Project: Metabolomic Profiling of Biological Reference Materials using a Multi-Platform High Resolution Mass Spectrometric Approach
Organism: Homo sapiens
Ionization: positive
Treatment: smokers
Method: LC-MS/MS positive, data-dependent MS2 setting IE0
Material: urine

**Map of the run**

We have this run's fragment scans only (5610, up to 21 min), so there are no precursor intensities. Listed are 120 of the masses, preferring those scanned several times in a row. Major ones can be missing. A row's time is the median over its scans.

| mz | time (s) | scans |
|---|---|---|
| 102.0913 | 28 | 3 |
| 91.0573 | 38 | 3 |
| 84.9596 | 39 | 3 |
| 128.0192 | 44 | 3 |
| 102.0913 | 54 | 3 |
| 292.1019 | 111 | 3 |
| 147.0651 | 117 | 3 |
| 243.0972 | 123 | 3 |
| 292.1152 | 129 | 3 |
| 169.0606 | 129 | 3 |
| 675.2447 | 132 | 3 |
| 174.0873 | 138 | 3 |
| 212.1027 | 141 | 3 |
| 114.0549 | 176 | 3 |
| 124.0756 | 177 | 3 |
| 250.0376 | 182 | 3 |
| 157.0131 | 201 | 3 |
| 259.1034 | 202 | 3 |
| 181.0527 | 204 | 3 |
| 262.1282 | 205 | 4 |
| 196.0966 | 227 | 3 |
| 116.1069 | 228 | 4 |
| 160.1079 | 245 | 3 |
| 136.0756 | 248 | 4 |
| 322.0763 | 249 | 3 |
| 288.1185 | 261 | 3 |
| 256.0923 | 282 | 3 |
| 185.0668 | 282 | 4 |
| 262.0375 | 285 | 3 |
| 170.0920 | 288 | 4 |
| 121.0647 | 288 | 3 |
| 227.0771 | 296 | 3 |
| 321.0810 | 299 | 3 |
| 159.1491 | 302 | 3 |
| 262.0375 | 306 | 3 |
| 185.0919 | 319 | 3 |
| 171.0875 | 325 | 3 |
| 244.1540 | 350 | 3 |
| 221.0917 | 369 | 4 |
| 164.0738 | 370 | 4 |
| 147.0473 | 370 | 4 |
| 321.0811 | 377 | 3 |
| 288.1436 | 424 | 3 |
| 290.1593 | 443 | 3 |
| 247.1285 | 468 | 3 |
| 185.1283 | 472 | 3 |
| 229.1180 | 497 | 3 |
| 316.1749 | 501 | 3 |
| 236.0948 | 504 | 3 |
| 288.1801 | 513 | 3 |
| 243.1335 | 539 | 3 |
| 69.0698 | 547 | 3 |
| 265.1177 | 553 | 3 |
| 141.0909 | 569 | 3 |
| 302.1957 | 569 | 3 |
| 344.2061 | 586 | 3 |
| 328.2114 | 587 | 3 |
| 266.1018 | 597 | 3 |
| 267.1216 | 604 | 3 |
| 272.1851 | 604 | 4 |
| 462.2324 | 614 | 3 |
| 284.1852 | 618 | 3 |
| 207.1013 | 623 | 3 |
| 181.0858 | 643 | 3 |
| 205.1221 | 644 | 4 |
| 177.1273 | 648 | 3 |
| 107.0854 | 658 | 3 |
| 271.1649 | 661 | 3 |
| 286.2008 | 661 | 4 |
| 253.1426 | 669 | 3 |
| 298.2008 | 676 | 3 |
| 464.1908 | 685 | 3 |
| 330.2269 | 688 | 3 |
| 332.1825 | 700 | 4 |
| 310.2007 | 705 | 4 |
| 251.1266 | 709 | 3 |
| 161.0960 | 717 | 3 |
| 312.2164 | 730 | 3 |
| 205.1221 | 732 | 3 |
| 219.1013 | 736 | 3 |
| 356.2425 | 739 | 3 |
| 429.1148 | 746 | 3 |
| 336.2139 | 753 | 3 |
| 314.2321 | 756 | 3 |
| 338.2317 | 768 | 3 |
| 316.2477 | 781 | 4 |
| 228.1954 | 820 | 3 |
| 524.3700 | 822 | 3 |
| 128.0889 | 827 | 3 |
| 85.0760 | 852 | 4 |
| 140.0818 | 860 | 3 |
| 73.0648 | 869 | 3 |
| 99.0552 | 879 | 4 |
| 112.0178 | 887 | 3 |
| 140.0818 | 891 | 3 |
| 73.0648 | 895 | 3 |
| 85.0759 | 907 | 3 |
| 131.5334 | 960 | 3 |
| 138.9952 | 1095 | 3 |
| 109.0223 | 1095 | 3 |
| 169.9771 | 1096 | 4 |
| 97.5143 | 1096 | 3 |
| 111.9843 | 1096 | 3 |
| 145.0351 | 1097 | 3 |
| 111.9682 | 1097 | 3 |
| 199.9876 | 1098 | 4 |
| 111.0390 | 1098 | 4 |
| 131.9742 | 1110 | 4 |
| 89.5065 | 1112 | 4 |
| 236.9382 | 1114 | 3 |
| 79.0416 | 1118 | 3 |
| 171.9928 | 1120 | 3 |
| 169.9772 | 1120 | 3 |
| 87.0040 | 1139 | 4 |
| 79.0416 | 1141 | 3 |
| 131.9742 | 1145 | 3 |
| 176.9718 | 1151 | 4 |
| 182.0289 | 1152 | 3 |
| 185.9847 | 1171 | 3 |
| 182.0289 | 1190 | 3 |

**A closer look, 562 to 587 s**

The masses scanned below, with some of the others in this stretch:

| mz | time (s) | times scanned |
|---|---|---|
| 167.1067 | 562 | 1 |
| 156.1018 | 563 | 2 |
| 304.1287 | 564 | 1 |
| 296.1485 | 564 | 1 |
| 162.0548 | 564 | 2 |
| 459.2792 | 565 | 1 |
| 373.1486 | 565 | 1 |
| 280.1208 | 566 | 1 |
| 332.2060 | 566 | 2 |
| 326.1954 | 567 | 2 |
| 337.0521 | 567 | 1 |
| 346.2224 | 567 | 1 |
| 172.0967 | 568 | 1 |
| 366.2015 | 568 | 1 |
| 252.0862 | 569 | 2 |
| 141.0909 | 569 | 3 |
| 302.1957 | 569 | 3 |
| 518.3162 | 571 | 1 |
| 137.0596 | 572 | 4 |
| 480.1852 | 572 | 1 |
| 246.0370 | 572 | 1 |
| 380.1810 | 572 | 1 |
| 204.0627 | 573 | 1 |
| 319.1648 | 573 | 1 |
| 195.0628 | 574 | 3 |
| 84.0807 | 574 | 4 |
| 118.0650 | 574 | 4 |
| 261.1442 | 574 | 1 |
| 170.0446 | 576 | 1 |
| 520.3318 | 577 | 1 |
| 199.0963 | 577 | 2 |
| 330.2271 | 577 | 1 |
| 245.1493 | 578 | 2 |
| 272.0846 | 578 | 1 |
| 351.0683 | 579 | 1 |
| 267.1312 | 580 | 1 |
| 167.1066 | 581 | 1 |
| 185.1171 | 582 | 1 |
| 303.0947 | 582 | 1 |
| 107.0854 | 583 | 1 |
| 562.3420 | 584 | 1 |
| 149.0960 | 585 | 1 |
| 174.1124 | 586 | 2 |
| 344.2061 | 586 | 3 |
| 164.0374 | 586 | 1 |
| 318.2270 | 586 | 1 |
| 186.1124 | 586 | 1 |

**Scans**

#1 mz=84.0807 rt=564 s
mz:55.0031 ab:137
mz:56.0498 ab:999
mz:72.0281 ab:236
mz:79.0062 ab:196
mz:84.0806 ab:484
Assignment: C5H10N+; most likely C5H9N as [M+H]+. No structure assigned.
Peak formulas, by exact mass: 56.0498: C3H6N+ (loss of C2H4); 84.0806: C5H10N+ precursor
Candidates for C5H9N [M+H]+, with the chance of each: 0.33 Pentanenitrile, CCCCC#N; 0.06 2-Methylbutyronitrile, CCC(C)C#N; 0.03 1-methyl-1-azaspiro[2.2]pentane, CN1CC12CC2; 0.58 not listed

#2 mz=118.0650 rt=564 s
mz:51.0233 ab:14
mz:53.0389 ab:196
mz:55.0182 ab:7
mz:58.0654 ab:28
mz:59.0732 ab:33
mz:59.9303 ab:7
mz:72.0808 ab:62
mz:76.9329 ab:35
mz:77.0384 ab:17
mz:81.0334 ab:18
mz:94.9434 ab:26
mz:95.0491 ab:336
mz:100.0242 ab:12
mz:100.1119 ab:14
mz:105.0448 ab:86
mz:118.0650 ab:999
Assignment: Ion formula C8H8N+; adduct and structure open.

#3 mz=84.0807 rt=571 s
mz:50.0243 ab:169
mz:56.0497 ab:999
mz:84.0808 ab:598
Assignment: C5H10N+; most likely C5H9N as [M+H]+. No structure assigned. This scan alone may not settle the call.
Peak formulas, by exact mass: 56.0497: C3H6N+ (loss of C2H4); 84.0808: C5H10N+ precursor
Candidates for C5H9N [M+H]+, with the chance of each: 0.31 Pentanenitrile, CCCCC#N; 0.05 2-Methylbutyronitrile, CCC(C)C#N; 0.64 not listed

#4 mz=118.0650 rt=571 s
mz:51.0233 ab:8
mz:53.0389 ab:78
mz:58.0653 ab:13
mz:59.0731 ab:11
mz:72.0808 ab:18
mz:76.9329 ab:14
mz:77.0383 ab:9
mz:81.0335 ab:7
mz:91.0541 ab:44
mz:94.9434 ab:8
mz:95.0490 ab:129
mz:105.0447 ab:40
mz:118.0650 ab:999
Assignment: Ion formula probably C8H8N+. May be an in-source fragment.

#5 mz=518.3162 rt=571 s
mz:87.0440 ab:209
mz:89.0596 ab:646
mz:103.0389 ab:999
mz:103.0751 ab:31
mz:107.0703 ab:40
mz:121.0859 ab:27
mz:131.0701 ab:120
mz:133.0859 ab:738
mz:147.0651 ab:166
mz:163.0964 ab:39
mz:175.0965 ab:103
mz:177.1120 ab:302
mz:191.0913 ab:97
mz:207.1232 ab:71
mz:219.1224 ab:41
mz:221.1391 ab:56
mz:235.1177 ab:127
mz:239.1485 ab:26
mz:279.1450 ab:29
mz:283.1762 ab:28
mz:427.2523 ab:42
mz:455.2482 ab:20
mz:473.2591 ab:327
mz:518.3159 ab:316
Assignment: C22H48NO12+; most likely C22H44O12 as [M+NH4]+. No structure assigned.
Peak formulas, by exact mass: 87.0440: C4H7O2+; 89.0596: C4H9O2+; 103.0389: C4H7O3+; 107.0703: C4H11O3+; 131.0701: C6H11O3+; 133.0859: C6H13O3+; 147.0651: C6H11O4+; 175.0965: C8H15O4+; 177.1120: C8H17O4+; 191.0913: C8H15O5+; 207.1232: C9H19O5+; 219.1224: C10H19O5+; 221.1391: C10H21O5+; 235.1177: C10H19O6+; 427.2523: C19H39O10+ (loss of C3H9NO2); 473.2591: C20H41O12+ (loss of C2H7N); 518.3159: C22H48NO12+ precursor
Candidates for C22H44O12 [M+NH4]+, with the chance of each: 0.20 CCOC(=O)COCCOCCOCCOCCOCCOCCOCCOCCOCCO (in silico); 0.03 COC(=O)CCOCCOCCOCCOCCOCCOCCOCCOCCOCCO; 0.77 not listed

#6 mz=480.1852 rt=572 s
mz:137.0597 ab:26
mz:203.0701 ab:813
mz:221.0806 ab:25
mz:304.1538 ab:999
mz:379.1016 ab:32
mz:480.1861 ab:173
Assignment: Precursor loses C6H8O6 to 304.1538. Candidate ion formulas, none certain: C23H30NO10+ 0.82. If right, neutral C23H26O10, [M+NH4]+. Under C23H30NO10+: assigned product ions: 304.1538 C17H22NO4+, 203.0701 C12H11O3+. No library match.

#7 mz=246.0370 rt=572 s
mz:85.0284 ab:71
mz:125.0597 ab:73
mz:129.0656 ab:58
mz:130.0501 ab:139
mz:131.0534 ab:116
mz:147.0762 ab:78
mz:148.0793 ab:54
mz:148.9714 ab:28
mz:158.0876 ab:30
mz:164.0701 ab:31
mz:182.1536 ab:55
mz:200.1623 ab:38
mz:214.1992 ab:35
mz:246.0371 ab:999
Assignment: By mass alone: 129.0656 C5H9N2O2+, 85.0284 C4H5O2+. Formula: undetermined. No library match.

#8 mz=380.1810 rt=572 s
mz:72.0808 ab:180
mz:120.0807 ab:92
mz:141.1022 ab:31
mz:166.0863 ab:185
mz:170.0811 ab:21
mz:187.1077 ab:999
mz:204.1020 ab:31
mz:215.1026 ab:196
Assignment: Tentatively Asp-Val-Phe, CC(C)C(NC(=O)C(N)CC(=O)O)C(=O)NC(Cc1ccccc1)C(=O)O or a related isomer (C18H25N3O6, [M+H]+).
Peak formulas, by exact mass: 72.0808: C4H10N+; 120.0807: C8H10N+; 166.0863: C9H12NO2+; 187.1077: C8H15N2O3+; 215.1026: C9H15N2O4+
Candidates for C18H25N3O6 [M+H]+, with the chance of each: 0.29 Asp-Val-Phe, CC(C)C(NC(=O)C(N)CC(=O)O)C(=O)NC(Cc1ccccc1)C(=O)O; 0.71 not listed

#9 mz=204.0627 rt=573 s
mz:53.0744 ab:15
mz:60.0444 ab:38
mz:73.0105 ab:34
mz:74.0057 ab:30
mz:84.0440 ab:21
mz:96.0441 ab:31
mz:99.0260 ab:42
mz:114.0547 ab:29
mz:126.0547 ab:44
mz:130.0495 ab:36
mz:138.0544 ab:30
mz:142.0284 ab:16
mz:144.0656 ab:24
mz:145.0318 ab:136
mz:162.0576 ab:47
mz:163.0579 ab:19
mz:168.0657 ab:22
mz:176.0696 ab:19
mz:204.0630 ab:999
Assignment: Ion formula probably C9H11NNaO3+. Another ion of the same compound would help confirm this.

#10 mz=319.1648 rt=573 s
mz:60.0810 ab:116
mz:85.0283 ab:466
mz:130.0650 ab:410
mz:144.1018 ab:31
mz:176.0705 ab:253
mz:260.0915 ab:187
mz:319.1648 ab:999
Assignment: [M+H]+ of C17H22N2O4, probably C[N+](C)(C)CC(CC(=O)[O-])OC(=O)Cc1c[nH]c2ccccc12.
Peak formulas, by exact mass: 60.0810: C3H10N+ protonated trimethylamine; 85.0283: C4H5O2+ acylcarnitine marker; 130.0650: C9H8N+ indolylmethyl (quinolinium); 144.1018: C7H14NO2+ (*C(CC(=O)[O-])C[N+](C)(C)C); 176.0705: C10H10NO2+ (*OC(=O)Cc1c[nH]c2ccccc12); 260.0915: C14H14NO4+ (loss of C3H9N); 319.1648: C17H23N2O4+ precursor
Candidates for C17H22N2O4 [M+H]+, with the chance of each: 0.72 C[N+](C)(C)CC(CC(=O)[O-])OC(=O)Cc1c[nH]c2ccccc12; 0.28 not listed

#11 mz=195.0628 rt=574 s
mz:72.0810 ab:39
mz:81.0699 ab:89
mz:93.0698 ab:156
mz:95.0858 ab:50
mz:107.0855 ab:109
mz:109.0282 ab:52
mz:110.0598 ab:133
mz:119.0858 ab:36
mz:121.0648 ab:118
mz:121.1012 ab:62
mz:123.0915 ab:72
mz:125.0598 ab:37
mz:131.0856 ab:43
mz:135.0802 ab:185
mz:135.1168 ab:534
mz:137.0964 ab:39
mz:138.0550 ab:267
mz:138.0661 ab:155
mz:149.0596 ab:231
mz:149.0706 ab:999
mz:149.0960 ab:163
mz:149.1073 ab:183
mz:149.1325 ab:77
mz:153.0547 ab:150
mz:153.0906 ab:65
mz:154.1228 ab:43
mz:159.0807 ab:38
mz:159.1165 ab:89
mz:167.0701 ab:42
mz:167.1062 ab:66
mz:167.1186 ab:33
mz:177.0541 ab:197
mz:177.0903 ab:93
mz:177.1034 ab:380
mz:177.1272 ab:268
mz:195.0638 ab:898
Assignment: Ion formula probably C8H12NaO4+. Another ion of the same compound would help confirm this.

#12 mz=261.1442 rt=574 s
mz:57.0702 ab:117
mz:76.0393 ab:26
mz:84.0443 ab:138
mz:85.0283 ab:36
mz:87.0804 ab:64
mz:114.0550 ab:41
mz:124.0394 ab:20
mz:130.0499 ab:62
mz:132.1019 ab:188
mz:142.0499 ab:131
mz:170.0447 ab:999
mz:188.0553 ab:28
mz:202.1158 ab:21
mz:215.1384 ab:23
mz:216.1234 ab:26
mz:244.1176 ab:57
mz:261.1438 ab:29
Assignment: Ion formula C11H21N2O5+; adduct and structure open. Much of the strong signal is not assigned to this ion.

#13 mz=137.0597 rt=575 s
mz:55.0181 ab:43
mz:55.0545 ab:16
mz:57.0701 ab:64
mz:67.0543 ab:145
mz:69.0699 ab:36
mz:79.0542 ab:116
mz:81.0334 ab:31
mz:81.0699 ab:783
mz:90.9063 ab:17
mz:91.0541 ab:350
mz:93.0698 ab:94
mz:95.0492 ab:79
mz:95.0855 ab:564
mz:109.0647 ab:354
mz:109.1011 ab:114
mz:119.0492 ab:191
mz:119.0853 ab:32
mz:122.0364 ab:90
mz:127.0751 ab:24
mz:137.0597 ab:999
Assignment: C8H9O2+; most likely C8H8O2 as [M+H]+. No structure assigned.
Peak formulas, by exact mass: 55.0181: C3H3O+ (loss of C5H6O); 67.0543: C5H7+ (loss of C3H2O2); 79.0542: C6H7+ (loss of C2H2O2); 81.0699: C6H9+ (loss of C2O2); 91.0541: C7H7+ (loss of CH2O2); 93.0698: C7H9+ (loss of CO2); 95.0492: C6H7O+ (loss of C2H2O); 109.0647: C7H9O+ (loss of CO); 119.0492: C8H7O+ (loss of H2O); 122.0364: C7H6O2+•; 137.0597: C8H9O2+ precursor

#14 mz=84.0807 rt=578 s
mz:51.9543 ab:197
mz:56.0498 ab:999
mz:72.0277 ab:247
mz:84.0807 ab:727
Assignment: Ion formula C5H10N+; adduct and structure open. May be an in-source fragment.
Peak formulas, by exact mass: 56.0498: C3H6N+ (loss of C2H4); 84.0807: C5H10N+ precursor

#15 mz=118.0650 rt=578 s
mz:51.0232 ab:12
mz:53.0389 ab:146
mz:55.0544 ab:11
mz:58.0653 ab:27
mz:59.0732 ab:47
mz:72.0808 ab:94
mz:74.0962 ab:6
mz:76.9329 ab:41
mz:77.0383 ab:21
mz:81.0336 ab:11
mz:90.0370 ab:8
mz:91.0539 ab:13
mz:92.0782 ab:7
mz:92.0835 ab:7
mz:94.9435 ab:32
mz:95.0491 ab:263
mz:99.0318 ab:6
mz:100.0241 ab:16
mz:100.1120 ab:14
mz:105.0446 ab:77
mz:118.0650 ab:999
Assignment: Ion formula C8H8N+; adduct and structure open.

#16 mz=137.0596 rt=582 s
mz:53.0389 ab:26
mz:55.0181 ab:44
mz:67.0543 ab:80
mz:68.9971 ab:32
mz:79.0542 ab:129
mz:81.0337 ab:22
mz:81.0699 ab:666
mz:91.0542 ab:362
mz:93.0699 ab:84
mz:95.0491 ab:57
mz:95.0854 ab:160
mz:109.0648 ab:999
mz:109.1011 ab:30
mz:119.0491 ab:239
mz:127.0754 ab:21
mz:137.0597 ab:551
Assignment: Ion formula C8H9O2+; adduct and structure open. May be an in-source fragment.
Peak formulas, by exact mass: 55.0181: C3H3O+ (loss of C5H6O); 67.0543: C5H7+ (loss of C3H2O2); 79.0542: C6H7+ (loss of C2H2O2); 81.0699: C6H9+ (loss of C2O2); 91.0542: C7H7+ (loss of CH2O2); 93.0699: C7H9+ (loss of CO2); 95.0491: C6H7O+ (loss of C2H2O); 109.0648: C7H9O+ (loss of CO); 119.0491: C8H7O+ (loss of H2O); 137.0597: C8H9O2+ precursor

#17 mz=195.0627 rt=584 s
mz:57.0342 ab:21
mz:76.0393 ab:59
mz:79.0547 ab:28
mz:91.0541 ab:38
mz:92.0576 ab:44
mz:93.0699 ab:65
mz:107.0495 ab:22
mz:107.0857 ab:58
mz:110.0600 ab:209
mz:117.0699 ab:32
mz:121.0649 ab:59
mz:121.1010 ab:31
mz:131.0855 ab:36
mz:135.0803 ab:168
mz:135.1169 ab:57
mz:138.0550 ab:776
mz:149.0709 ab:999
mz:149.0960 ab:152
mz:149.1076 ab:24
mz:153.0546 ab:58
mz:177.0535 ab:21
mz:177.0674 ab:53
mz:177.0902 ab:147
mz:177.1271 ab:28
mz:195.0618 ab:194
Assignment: Ion formula C8H12NaO4+; adduct and structure open. Another ion of the same compound would help confirm this. Much of the strong signal is not assigned to this ion.

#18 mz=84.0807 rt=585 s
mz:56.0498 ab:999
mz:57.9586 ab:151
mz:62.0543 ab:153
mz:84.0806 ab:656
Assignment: C5H10N+; most likely C5H9N as [M+H]+. No structure assigned.
Peak formulas, by exact mass: 56.0498: C3H6N+ (loss of C2H4); 84.0806: C5H10N+ precursor
Candidates for C5H9N [M+H]+, with the chance of each: 0.33 Pentanenitrile, CCCCC#N; 0.06 2-Methylbutyronitrile, CCC(C)C#N; 0.03 1-methyl-1-azaspiro[2.2]pentane, CN1CC12CC2; 0.58 not listed

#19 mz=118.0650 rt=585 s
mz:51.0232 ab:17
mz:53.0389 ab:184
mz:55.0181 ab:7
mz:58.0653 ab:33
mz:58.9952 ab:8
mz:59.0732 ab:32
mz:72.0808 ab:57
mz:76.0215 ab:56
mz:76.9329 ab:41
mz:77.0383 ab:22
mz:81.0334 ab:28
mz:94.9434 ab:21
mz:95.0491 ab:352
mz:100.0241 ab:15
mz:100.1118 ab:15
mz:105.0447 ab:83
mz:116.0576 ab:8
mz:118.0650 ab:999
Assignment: Ion formula C8H8N+; adduct and structure open.

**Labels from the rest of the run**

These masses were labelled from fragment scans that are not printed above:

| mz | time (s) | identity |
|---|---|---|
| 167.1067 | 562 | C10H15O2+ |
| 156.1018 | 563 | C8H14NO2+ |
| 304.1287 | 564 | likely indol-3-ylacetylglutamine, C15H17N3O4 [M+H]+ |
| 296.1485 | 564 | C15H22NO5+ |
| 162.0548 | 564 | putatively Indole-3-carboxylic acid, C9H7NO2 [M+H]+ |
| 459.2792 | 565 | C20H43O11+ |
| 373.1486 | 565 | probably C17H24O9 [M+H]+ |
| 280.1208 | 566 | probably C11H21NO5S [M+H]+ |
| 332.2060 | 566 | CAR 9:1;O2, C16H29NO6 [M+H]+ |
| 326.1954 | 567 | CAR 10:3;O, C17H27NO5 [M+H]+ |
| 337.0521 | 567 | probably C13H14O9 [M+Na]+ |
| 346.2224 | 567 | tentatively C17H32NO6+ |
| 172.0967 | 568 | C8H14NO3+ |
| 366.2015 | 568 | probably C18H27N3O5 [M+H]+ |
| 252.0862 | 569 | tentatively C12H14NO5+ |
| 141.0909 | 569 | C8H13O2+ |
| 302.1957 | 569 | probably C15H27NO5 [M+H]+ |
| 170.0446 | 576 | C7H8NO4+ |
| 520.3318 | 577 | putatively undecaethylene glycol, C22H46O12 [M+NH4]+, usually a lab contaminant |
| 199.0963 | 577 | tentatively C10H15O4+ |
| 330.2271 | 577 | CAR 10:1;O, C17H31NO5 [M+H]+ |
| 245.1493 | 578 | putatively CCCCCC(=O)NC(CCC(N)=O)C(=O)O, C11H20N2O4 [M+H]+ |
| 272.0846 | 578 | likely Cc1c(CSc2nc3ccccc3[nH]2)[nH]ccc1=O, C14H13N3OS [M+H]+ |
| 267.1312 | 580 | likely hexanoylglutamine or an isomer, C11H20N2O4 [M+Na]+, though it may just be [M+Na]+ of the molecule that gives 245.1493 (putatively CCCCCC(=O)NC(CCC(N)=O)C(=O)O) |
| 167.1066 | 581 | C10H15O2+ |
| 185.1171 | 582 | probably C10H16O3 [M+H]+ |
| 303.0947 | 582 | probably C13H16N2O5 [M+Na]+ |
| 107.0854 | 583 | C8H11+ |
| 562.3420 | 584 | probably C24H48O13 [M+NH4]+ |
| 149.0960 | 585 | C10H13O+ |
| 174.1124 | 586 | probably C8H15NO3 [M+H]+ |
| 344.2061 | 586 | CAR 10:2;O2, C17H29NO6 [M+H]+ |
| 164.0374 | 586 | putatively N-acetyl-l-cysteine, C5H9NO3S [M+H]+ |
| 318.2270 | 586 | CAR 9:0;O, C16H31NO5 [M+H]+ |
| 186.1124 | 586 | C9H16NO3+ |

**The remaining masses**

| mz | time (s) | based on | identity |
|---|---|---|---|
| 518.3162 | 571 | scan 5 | probably C22H44O12 [M+NH4]+ |
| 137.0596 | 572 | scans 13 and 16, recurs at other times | probably C8H8O2 [M+H]+ (perhaps background, or a peak's tail) |
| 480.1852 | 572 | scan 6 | not assigned |
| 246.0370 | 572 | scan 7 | not assigned |
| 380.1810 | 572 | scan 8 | tentatively Asp-Val-Phe or an isomer, C18H25N3O6 [M+H]+ |
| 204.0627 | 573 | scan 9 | tentatively C9H11NNaO3+ |
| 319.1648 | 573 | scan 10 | likely C[N+](C)(C)CC(CC(=O)[O-])OC(=O)Cc1c[nH]c2ccccc12, C17H22N2O4 [M+H]+ |
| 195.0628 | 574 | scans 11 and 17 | tentatively C8H12NaO4+ |
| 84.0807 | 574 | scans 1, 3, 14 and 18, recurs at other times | probably C5H9N [M+H]+ (perhaps background, or a peak's tail) |
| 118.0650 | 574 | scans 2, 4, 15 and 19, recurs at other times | probably C8H8N+ (perhaps background, or a peak's tail) |
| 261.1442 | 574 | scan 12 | probably C11H21N2O5+ (the spectrum may be mixed) |
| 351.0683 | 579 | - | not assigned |